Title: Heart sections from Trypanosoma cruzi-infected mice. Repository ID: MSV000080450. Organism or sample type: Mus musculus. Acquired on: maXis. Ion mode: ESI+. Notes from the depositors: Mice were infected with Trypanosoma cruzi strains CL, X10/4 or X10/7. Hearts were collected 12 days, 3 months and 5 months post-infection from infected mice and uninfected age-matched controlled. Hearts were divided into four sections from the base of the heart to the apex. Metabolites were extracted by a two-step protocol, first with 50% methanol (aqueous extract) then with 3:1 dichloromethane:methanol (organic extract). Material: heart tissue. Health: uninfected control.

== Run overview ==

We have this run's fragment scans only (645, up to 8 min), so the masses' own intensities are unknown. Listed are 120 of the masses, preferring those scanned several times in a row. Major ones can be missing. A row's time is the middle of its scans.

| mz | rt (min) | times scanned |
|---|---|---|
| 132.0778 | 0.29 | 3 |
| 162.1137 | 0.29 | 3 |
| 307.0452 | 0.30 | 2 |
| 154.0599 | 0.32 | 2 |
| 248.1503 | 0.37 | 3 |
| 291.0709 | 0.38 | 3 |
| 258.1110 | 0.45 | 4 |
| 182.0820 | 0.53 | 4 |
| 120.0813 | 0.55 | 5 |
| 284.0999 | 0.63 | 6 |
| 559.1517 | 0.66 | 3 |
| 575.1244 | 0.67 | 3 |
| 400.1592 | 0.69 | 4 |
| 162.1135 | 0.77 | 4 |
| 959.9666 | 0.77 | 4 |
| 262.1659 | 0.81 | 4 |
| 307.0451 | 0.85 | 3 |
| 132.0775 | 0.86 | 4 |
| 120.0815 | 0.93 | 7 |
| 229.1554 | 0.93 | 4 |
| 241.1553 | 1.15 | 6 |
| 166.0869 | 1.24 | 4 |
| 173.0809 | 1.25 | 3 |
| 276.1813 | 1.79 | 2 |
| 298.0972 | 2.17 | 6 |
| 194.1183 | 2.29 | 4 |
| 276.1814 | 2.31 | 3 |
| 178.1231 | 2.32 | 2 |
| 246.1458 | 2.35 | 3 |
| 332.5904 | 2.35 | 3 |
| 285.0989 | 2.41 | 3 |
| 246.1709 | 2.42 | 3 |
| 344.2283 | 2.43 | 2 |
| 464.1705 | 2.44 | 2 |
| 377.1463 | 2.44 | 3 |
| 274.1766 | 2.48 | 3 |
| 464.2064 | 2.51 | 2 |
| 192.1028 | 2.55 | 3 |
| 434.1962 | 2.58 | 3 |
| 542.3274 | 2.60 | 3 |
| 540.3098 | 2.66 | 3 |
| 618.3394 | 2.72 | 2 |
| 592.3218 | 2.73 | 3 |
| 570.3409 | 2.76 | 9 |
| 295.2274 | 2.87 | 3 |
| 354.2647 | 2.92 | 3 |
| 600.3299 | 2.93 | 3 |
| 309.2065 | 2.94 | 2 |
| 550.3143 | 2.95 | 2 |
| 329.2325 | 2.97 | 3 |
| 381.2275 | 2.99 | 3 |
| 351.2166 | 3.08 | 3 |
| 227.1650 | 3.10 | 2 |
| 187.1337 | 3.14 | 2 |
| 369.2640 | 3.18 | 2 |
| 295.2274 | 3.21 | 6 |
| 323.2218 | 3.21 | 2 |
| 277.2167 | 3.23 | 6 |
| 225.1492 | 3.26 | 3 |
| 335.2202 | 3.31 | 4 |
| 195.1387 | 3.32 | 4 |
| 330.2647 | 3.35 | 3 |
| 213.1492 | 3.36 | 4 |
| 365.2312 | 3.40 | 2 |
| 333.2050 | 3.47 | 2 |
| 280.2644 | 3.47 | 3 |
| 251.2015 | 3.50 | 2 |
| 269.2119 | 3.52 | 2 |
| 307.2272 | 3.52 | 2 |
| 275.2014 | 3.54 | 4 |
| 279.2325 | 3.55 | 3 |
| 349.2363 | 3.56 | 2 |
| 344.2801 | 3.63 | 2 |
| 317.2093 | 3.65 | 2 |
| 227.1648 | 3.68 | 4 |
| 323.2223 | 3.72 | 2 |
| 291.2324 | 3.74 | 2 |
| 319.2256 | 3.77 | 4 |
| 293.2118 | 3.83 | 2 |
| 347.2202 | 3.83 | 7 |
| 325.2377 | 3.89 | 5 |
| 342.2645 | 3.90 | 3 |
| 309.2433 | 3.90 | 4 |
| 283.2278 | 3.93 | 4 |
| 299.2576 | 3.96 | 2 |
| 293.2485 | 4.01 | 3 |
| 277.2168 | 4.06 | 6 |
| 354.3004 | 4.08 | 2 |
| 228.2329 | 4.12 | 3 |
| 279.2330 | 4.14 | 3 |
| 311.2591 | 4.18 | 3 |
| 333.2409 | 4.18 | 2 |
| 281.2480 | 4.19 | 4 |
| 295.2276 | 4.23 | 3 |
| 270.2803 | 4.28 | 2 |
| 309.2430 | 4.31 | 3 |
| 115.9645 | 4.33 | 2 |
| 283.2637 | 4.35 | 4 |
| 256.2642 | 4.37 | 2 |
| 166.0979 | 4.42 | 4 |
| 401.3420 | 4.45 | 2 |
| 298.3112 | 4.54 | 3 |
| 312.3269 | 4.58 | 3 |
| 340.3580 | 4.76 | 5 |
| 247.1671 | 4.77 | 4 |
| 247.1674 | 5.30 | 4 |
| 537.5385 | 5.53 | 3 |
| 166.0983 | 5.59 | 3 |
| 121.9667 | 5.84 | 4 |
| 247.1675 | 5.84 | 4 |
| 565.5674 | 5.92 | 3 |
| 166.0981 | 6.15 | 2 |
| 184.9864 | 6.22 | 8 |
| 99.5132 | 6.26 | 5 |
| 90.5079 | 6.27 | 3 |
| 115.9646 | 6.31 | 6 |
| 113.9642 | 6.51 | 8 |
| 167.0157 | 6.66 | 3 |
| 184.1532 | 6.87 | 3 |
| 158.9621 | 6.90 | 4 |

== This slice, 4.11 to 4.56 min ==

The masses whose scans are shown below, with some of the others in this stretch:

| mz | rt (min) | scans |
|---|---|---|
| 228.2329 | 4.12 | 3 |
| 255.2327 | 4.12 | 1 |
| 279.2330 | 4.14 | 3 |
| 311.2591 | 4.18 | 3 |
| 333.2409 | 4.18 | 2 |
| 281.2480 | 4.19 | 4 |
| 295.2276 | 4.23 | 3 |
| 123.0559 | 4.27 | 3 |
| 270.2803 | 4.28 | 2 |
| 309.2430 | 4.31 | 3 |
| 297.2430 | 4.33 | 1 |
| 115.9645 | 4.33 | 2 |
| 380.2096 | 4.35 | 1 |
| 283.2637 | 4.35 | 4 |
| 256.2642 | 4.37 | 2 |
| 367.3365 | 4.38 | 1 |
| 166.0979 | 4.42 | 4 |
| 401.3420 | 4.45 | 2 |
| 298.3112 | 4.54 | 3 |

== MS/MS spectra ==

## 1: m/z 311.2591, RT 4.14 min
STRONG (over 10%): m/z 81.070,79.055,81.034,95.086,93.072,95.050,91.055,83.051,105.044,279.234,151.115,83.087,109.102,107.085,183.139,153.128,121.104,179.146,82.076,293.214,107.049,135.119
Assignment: The ion is C19H35O3+. (p = 1.00).
Peak assignments: m/z 79.055 C6H7+; m/z 81.034 C5H5O+; m/z 81.070 C6H9+; m/z 83.051 C5H7O+; m/z 83.087 C6H11+; m/z 91.055 C7H7+; m/z 95.050 C6H7O+; m/z 95.086 C7H11+; m/z 107.049 C7H7O+; m/z 107.085 C8H11+; m/z 109.102 C8H13+; m/z 153.128 C10H17O+; m/z 183.139 C11H19O2+; m/z 279.234 C18H31O2+ (loss of CH4O)

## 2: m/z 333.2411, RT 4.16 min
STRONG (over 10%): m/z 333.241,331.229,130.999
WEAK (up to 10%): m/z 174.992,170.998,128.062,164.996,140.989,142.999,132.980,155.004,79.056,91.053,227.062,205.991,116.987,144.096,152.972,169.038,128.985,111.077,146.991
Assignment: The ion is C19H34NaO3+. This ion alone may not settle the call.

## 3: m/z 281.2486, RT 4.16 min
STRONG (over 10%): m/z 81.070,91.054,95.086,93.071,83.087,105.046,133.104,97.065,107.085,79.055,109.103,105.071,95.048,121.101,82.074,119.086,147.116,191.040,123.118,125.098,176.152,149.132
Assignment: Ion C18H33O2+, likely [M+H]+ of C18H32O2; structure open. (p = 0.87).
Peak assignments: m/z 79.055 C6H7+; m/z 81.070 C6H9+; m/z 83.087 C6H11+; m/z 91.054 C7H7+; m/z 93.071 C7H9+; m/z 95.048 C6H7O+; m/z 95.086 C7H11+; m/z 97.065 C6H9O+; m/z 105.071 C8H9+; m/z 107.085 C8H11+; m/z 119.086 C9H11+; m/z 121.101 C9H13+; m/z 123.118 C9H15+; m/z 125.098 C8H13O+; m/z 147.116 C11H15+; m/z 149.132 C11H17+

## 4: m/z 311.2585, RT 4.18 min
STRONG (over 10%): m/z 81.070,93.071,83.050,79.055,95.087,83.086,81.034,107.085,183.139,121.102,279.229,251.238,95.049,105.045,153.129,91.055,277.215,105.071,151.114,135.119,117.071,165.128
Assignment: Tentatively the lipid FA 18:2;O methyl ester (C19H34O3, [M+H]+). (p = 0.50).
Peak assignments: m/z 79.055 C6H7+; m/z 81.034 C5H5O+; m/z 81.070 C6H9+; m/z 83.050 C5H7O+; m/z 83.086 C6H11+; m/z 91.055 C7H7+; m/z 93.071 C7H9+; m/z 95.049 C6H7O+; m/z 95.087 C7H11+; m/z 105.071 C8H9+; m/z 107.085 C8H11+; m/z 117.071 C9H9+; m/z 121.102 C9H13+; m/z 153.129 C10H17O+; m/z 165.128 C11H17O+; m/z 183.139 C11H19O2+; m/z 251.238 C17H31O+ (loss of C2H4O2); m/z 277.215 C18H29O2+; m/z 279.229 C18H31O2+ (loss of CH4O)

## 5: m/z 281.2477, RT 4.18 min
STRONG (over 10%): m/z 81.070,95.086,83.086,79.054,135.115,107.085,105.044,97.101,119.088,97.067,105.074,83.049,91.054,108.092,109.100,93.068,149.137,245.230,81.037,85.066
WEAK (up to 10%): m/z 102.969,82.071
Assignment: The ion is C18H33O2+. (p = 1.00).
Peak assignments: m/z 79.054 C6H7+; m/z 81.070 C6H9+; m/z 83.049 C5H7O+; m/z 83.086 C6H11+; m/z 85.066 C5H9O+; m/z 91.054 C7H7+; m/z 93.068 C7H9+; m/z 95.086 C7H11+; m/z 97.101 C7H13+; m/z 107.085 C8H11+; m/z 109.100 C8H13+

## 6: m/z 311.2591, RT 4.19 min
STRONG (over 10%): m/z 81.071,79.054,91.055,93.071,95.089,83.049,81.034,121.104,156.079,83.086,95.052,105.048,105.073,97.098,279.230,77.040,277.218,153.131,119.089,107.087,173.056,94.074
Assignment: The ion is C19H35O3+. (p = 1.00).
Peak assignments: m/z 77.040 C6H5+; m/z 79.054 C6H7+; m/z 81.034 C5H5O+; m/z 81.071 C6H9+; m/z 83.049 C5H7O+; m/z 83.086 C6H11+; m/z 91.055 C7H7+; m/z 93.071 C7H9+; m/z 107.087 C8H11+; m/z 277.218 C18H29O2+; m/z 279.230 C18H31O2+ (loss of CH4O)

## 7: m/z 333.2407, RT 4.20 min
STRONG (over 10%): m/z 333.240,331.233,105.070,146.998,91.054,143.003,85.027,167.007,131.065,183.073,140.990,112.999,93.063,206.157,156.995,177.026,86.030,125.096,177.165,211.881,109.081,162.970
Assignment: Elutes with scan 4, and the two masses fit one molecule, C19H34O3, as [M+H]+ there and [M+Na]+ here. That would make the ion C19H34NaO3+.

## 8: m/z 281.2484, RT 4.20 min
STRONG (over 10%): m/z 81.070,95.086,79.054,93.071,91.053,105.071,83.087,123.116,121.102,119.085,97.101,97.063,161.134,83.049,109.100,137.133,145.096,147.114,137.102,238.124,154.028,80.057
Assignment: Ion C18H33O2+, likely [M+H]+ of C18H32O2; structure open. (p = 0.81).
Peak assignments: m/z 79.054 C6H7+; m/z 81.070 C6H9+; m/z 83.049 C5H7O+; m/z 83.087 C6H11+; m/z 91.053 C7H7+; m/z 93.071 C7H9+; m/z 95.086 C7H11+; m/z 97.101 C7H13+; m/z 105.071 C8H9+; m/z 109.100 C8H13+; m/z 119.085 C9H11+; m/z 121.102 C9H13+; m/z 123.116 C9H15+; m/z 137.133 C10H17+

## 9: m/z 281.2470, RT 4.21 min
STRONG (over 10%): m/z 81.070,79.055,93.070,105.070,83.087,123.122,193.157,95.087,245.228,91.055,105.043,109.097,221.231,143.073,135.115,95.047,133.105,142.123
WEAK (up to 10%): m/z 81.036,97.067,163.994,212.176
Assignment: The ion is C18H33O2+. (p = 0.97).
Peak assignments: m/z 79.055 C6H7+; m/z 81.070 C6H9+; m/z 83.087 C6H11+; m/z 91.055 C7H7+; m/z 93.070 C7H9+; m/z 95.087 C7H11+; m/z 105.070 C8H9+; m/z 193.157 C13H21O+ (loss of C5H12O); m/z 245.228 C18H29+ (loss of 2 H2O)

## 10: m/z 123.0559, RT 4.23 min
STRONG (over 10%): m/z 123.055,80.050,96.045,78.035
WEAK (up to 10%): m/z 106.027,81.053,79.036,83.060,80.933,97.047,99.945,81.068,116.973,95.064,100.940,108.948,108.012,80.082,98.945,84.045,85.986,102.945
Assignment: [M+H]+ of C6H6N2O, probably Nicotinamide, NC(=O)c1cccnc1. (p = 0.89). Class: Pyridines and derivatives.
Possible structures for C6H6N2O [M+H]+ (probability): Nicotinamide, NC(=O)c1cccnc1 (0.89); something else (0.11)
Peak assignments: m/z 78.035 C5H4N+ (loss of CH3NO); m/z 80.050 C5H6N+ (loss of HNCO); m/z 96.045 C5H6NO+ (loss of HCN); m/z 106.027 C6H4NO+ (loss of NH3); m/z 123.055 precursor

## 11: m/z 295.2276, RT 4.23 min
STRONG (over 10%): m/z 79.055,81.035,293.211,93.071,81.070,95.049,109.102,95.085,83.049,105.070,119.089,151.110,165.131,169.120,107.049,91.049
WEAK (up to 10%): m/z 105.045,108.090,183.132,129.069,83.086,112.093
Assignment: Best ion formula, uncertain: C18H31O3+. (p = 0.80).
Peak assignments: m/z 79.055 C6H7+; m/z 81.035 C5H5O+; m/z 81.070 C6H9+; m/z 83.049 C5H7O+; m/z 83.086 C6H11+; m/z 93.071 C7H9+; m/z 95.049 C6H7O+; m/z 95.085 C7H11+; m/z 105.070 C8H9+; m/z 107.049 C7H7O+; m/z 109.102 C8H13+; m/z 129.069 C10H9+

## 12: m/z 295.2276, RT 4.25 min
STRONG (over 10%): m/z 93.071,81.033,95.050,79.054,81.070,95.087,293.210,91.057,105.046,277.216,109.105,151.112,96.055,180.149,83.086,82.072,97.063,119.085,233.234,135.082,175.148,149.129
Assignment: Best ion formula, uncertain: C18H31O3+. (p = 0.80).
Peak assignments: m/z 79.054 C6H7+; m/z 81.033 C5H5O+; m/z 81.070 C6H9+; m/z 83.086 C6H11+; m/z 93.071 C7H9+; m/z 95.050 C6H7O+; m/z 97.063 C6H9O+; m/z 119.085 C9H11+; m/z 135.082 C9H11O+; m/z 151.112 C10H15O+; m/z 175.148 C13H19+; m/z 277.216 C18H29O2+ (loss of H2O)

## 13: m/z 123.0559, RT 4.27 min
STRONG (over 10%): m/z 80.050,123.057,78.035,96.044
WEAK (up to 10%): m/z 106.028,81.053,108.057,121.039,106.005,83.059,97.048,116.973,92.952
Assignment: [M+H]+ of C6H6N2O: Nicotinamide, NC(=O)c1cccnc1. (p = 0.90). Class: Pyridines and derivatives.
Possible structures for C6H6N2O [M+H]+ (probability): Nicotinamide, NC(=O)c1cccnc1 (0.90); something else (0.10)
Peak assignments: m/z 78.035 C5H4N+ (loss of CH3NO); m/z 80.050 C5H6N+ (loss of HNCO); m/z 96.044 C5H6NO+ (loss of HCN); m/z 123.057 precursor

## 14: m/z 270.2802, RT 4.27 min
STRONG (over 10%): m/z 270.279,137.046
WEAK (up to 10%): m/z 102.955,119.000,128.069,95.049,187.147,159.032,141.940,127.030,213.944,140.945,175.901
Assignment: Best ion formula, uncertain: C17H36NO+. A better scan would help confirm this.

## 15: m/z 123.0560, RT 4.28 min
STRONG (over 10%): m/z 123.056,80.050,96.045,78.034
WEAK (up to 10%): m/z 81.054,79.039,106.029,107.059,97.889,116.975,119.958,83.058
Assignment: [M+H]+ of C6H6N2O: Nicotinamide, NC(=O)c1cccnc1. (p = 0.90). Class: Pyridines and derivatives.
Possible structures for C6H6N2O [M+H]+ (probability): Nicotinamide, NC(=O)c1cccnc1 (0.90); something else (0.10)
Peak assignments: m/z 78.034 C5H4N+ (loss of CH3NO); m/z 80.050 C5H6N+ (loss of HNCO); m/z 96.045 C5H6NO+ (loss of HCN); m/z 123.056 precursor

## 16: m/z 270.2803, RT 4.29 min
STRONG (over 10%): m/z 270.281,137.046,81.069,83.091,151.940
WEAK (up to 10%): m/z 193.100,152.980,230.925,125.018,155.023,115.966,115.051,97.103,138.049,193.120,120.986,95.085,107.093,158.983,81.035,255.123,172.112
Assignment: Best ion formula, uncertain: C17H36NO+. A better scan would help confirm this.

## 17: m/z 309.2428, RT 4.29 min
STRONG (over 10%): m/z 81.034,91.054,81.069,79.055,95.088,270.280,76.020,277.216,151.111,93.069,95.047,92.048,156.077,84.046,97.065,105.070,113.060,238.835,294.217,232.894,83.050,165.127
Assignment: Best ion formula, uncertain: C19H33O3+. Much of the strong signal is not assigned to this ion.

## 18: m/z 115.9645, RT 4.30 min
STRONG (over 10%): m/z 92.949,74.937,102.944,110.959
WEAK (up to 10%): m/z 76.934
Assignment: Reads as inorganic or metal-containing ion. (p = 0.80)

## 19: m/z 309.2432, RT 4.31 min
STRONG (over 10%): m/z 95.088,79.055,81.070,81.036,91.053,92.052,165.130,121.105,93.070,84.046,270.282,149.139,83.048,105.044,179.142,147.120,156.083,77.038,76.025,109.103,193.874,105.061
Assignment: Best ion formula, uncertain: C19H33O3+. Much of the strong signal is not assigned to this ion.

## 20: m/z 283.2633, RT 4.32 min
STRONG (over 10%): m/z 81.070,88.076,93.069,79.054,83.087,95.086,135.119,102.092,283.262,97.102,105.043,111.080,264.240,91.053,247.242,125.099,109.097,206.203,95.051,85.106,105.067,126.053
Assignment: The ion is C18H35O2+. (p = 0.95).
Peak assignments: m/z 79.054 C6H7+; m/z 81.070 C6H9+; m/z 83.087 C6H11+; m/z 93.069 C7H9+; m/z 95.086 C7H11+; m/z 97.102 C7H13+; m/z 111.080 C7H11O+; m/z 247.242 C18H31+ (loss of 2 H2O); m/z 283.262 precursor

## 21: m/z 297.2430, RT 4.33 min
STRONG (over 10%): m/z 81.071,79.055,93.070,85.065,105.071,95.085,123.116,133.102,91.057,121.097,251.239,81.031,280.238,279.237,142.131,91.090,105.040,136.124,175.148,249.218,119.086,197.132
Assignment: The ion is C18H33O3+. (p = 0.95).
Peak assignments: m/z 79.055 C6H7+; m/z 81.071 C6H9+; m/z 85.065 C5H9O+; m/z 93.070 C7H9+; m/z 95.085 C7H11+; m/z 105.071 C8H9+; m/z 119.086 C9H11+; m/z 123.116 C9H15+; m/z 133.102 C10H13+; m/z 251.239 C17H31O+ (loss of CH2O2)

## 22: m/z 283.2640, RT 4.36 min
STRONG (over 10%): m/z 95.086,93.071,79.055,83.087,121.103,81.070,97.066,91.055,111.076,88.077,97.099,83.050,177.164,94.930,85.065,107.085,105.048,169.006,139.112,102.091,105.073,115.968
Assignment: The ion is C18H35O2+. (p = 0.98).
Peak assignments: m/z 79.055 C6H7+; m/z 81.070 C6H9+; m/z 83.050 C5H7O+; m/z 83.087 C6H11+; m/z 85.065 C5H9O+; m/z 91.055 C7H7+; m/z 93.071 C7H9+; m/z 95.086 C7H11+; m/z 97.066 C6H9O+; m/z 107.085 C8H11+; m/z 139.112 C9H15O+

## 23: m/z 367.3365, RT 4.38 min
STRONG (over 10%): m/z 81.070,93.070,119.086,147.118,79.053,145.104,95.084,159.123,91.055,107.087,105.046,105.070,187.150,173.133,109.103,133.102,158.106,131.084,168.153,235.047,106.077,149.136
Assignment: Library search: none. Candidate ion formulas, none certain: C27H43+ 0.69. Under C27H43+: fragments: 187.150 C14H19+, 173.133 C13H17+, 147.118 C11H15+, 133.102 C10H13+, 119.086 C9H11+, 109.103 C8H13+, 105.070 C8H9+, 95.084 C7H11+, 93.070 C7H9+, 91.055 C7H7+, 81.070 C6H9+, 79.053 C6H7+.

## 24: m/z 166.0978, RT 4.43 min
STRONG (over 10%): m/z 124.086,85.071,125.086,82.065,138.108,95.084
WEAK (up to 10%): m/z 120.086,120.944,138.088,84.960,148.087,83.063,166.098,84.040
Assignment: Ion C8H12N3O+, likely [M+H]+ of C8H11N3O; structure open. (p = 0.70).
Peak assignments: m/z 82.065 C5H8N+ (loss of C3H4N2O); m/z 124.086 C6H10N3+ (loss of C2H2O); m/z 148.087 C8H10N3+ (loss of H2O); m/z 166.098 precursor

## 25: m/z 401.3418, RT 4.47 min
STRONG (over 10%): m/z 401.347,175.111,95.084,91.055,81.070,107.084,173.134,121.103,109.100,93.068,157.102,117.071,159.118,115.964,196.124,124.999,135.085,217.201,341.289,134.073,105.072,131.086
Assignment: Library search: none. Candidate ion formulas, none certain: C22H45N2O4+ 0.09. Low-mass fragments fit 159.118 C12H15+, 157.102 C12H13+, 131.086 C10H11+, 117.071 C9H9+, 91.055 C7H7+, 81.070 C6H9+. Commonly read as 91.055 (benzyl or tropylium), though other structures fit.

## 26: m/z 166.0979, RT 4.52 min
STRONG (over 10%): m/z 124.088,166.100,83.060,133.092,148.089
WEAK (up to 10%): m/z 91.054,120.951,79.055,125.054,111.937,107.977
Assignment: Ion C8H12N3O+, likely [M+H]+ of C8H11N3O; structure open. (p = 0.91).
Possible structures for C8H11N3O [M+H]+ (probability): N-(4,6-dimethylpyrimidin-2-yl)acetamide, CC(=O)Nc1nc(C)cc(C)n1 (0.06); 1-(4,6-dimethyl-1,3,5-triazin-2-yl)propan-2-one, CC(=O)Cc1nc(C)nc(C)n1 (0.05); CC(=O)Nc1cnc(C)nc1C (in silico) (0.03); N-(2,5-dimethylpyrimidin-4-yl)acetamide, CC(=O)Nc1nc(C)ncc1C (in silico) (0.03); something else (0.83)
Peak assignments: m/z 79.055 C6H7+ (loss of C2H5N3O); m/z 83.060 C4H7N2+ (loss of C4H5NO); m/z 91.054 C7H7+ (loss of CH5N3O); m/z 124.088 C6H10N3+ (loss of C2H2O)

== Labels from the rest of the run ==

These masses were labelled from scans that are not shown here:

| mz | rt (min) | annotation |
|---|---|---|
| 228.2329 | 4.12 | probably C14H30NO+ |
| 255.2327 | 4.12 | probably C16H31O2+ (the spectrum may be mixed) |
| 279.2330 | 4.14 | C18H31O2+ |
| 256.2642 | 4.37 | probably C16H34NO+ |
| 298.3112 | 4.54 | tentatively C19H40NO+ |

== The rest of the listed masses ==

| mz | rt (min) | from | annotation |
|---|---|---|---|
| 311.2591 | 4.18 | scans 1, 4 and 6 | tentatively FA 18:2;O methyl ester, C19H34O3 [M+H]+ |
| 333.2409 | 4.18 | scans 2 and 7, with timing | probably [M+Na]+ of the molecule that gives 311.2591 (tentatively FA 18:2;O methyl ester) |
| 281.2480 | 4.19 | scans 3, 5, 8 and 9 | probably C18H32O2 [M+H]+ |
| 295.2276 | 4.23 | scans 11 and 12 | tentatively C18H31O3+ |
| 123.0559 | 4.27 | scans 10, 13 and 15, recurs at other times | likely Nicotinamide, C6H6N2O [M+H]+ (perhaps background, or a peak's tail) |
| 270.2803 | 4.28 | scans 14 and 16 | tentatively C17H36NO+ |
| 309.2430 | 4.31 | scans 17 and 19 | tentatively C19H33O3+ (the spectrum may be mixed) |
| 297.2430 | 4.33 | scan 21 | C18H33O3+ |
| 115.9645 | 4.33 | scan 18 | probably an inorganic or metal-containing ion |
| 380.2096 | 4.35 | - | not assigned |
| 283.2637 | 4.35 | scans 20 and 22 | C18H35O2+ |
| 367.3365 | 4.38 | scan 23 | not assigned |
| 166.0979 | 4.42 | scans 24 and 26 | probably C8H11N3O [M+H]+ |
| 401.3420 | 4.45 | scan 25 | not assigned |

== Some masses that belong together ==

- At 4.18 min, 2 masses probably come from one molecule, tentatively FA 18:2;O methyl ester (C19H34O3): 311.2591 [M+H]+ and 333.2409 [M+Na]+.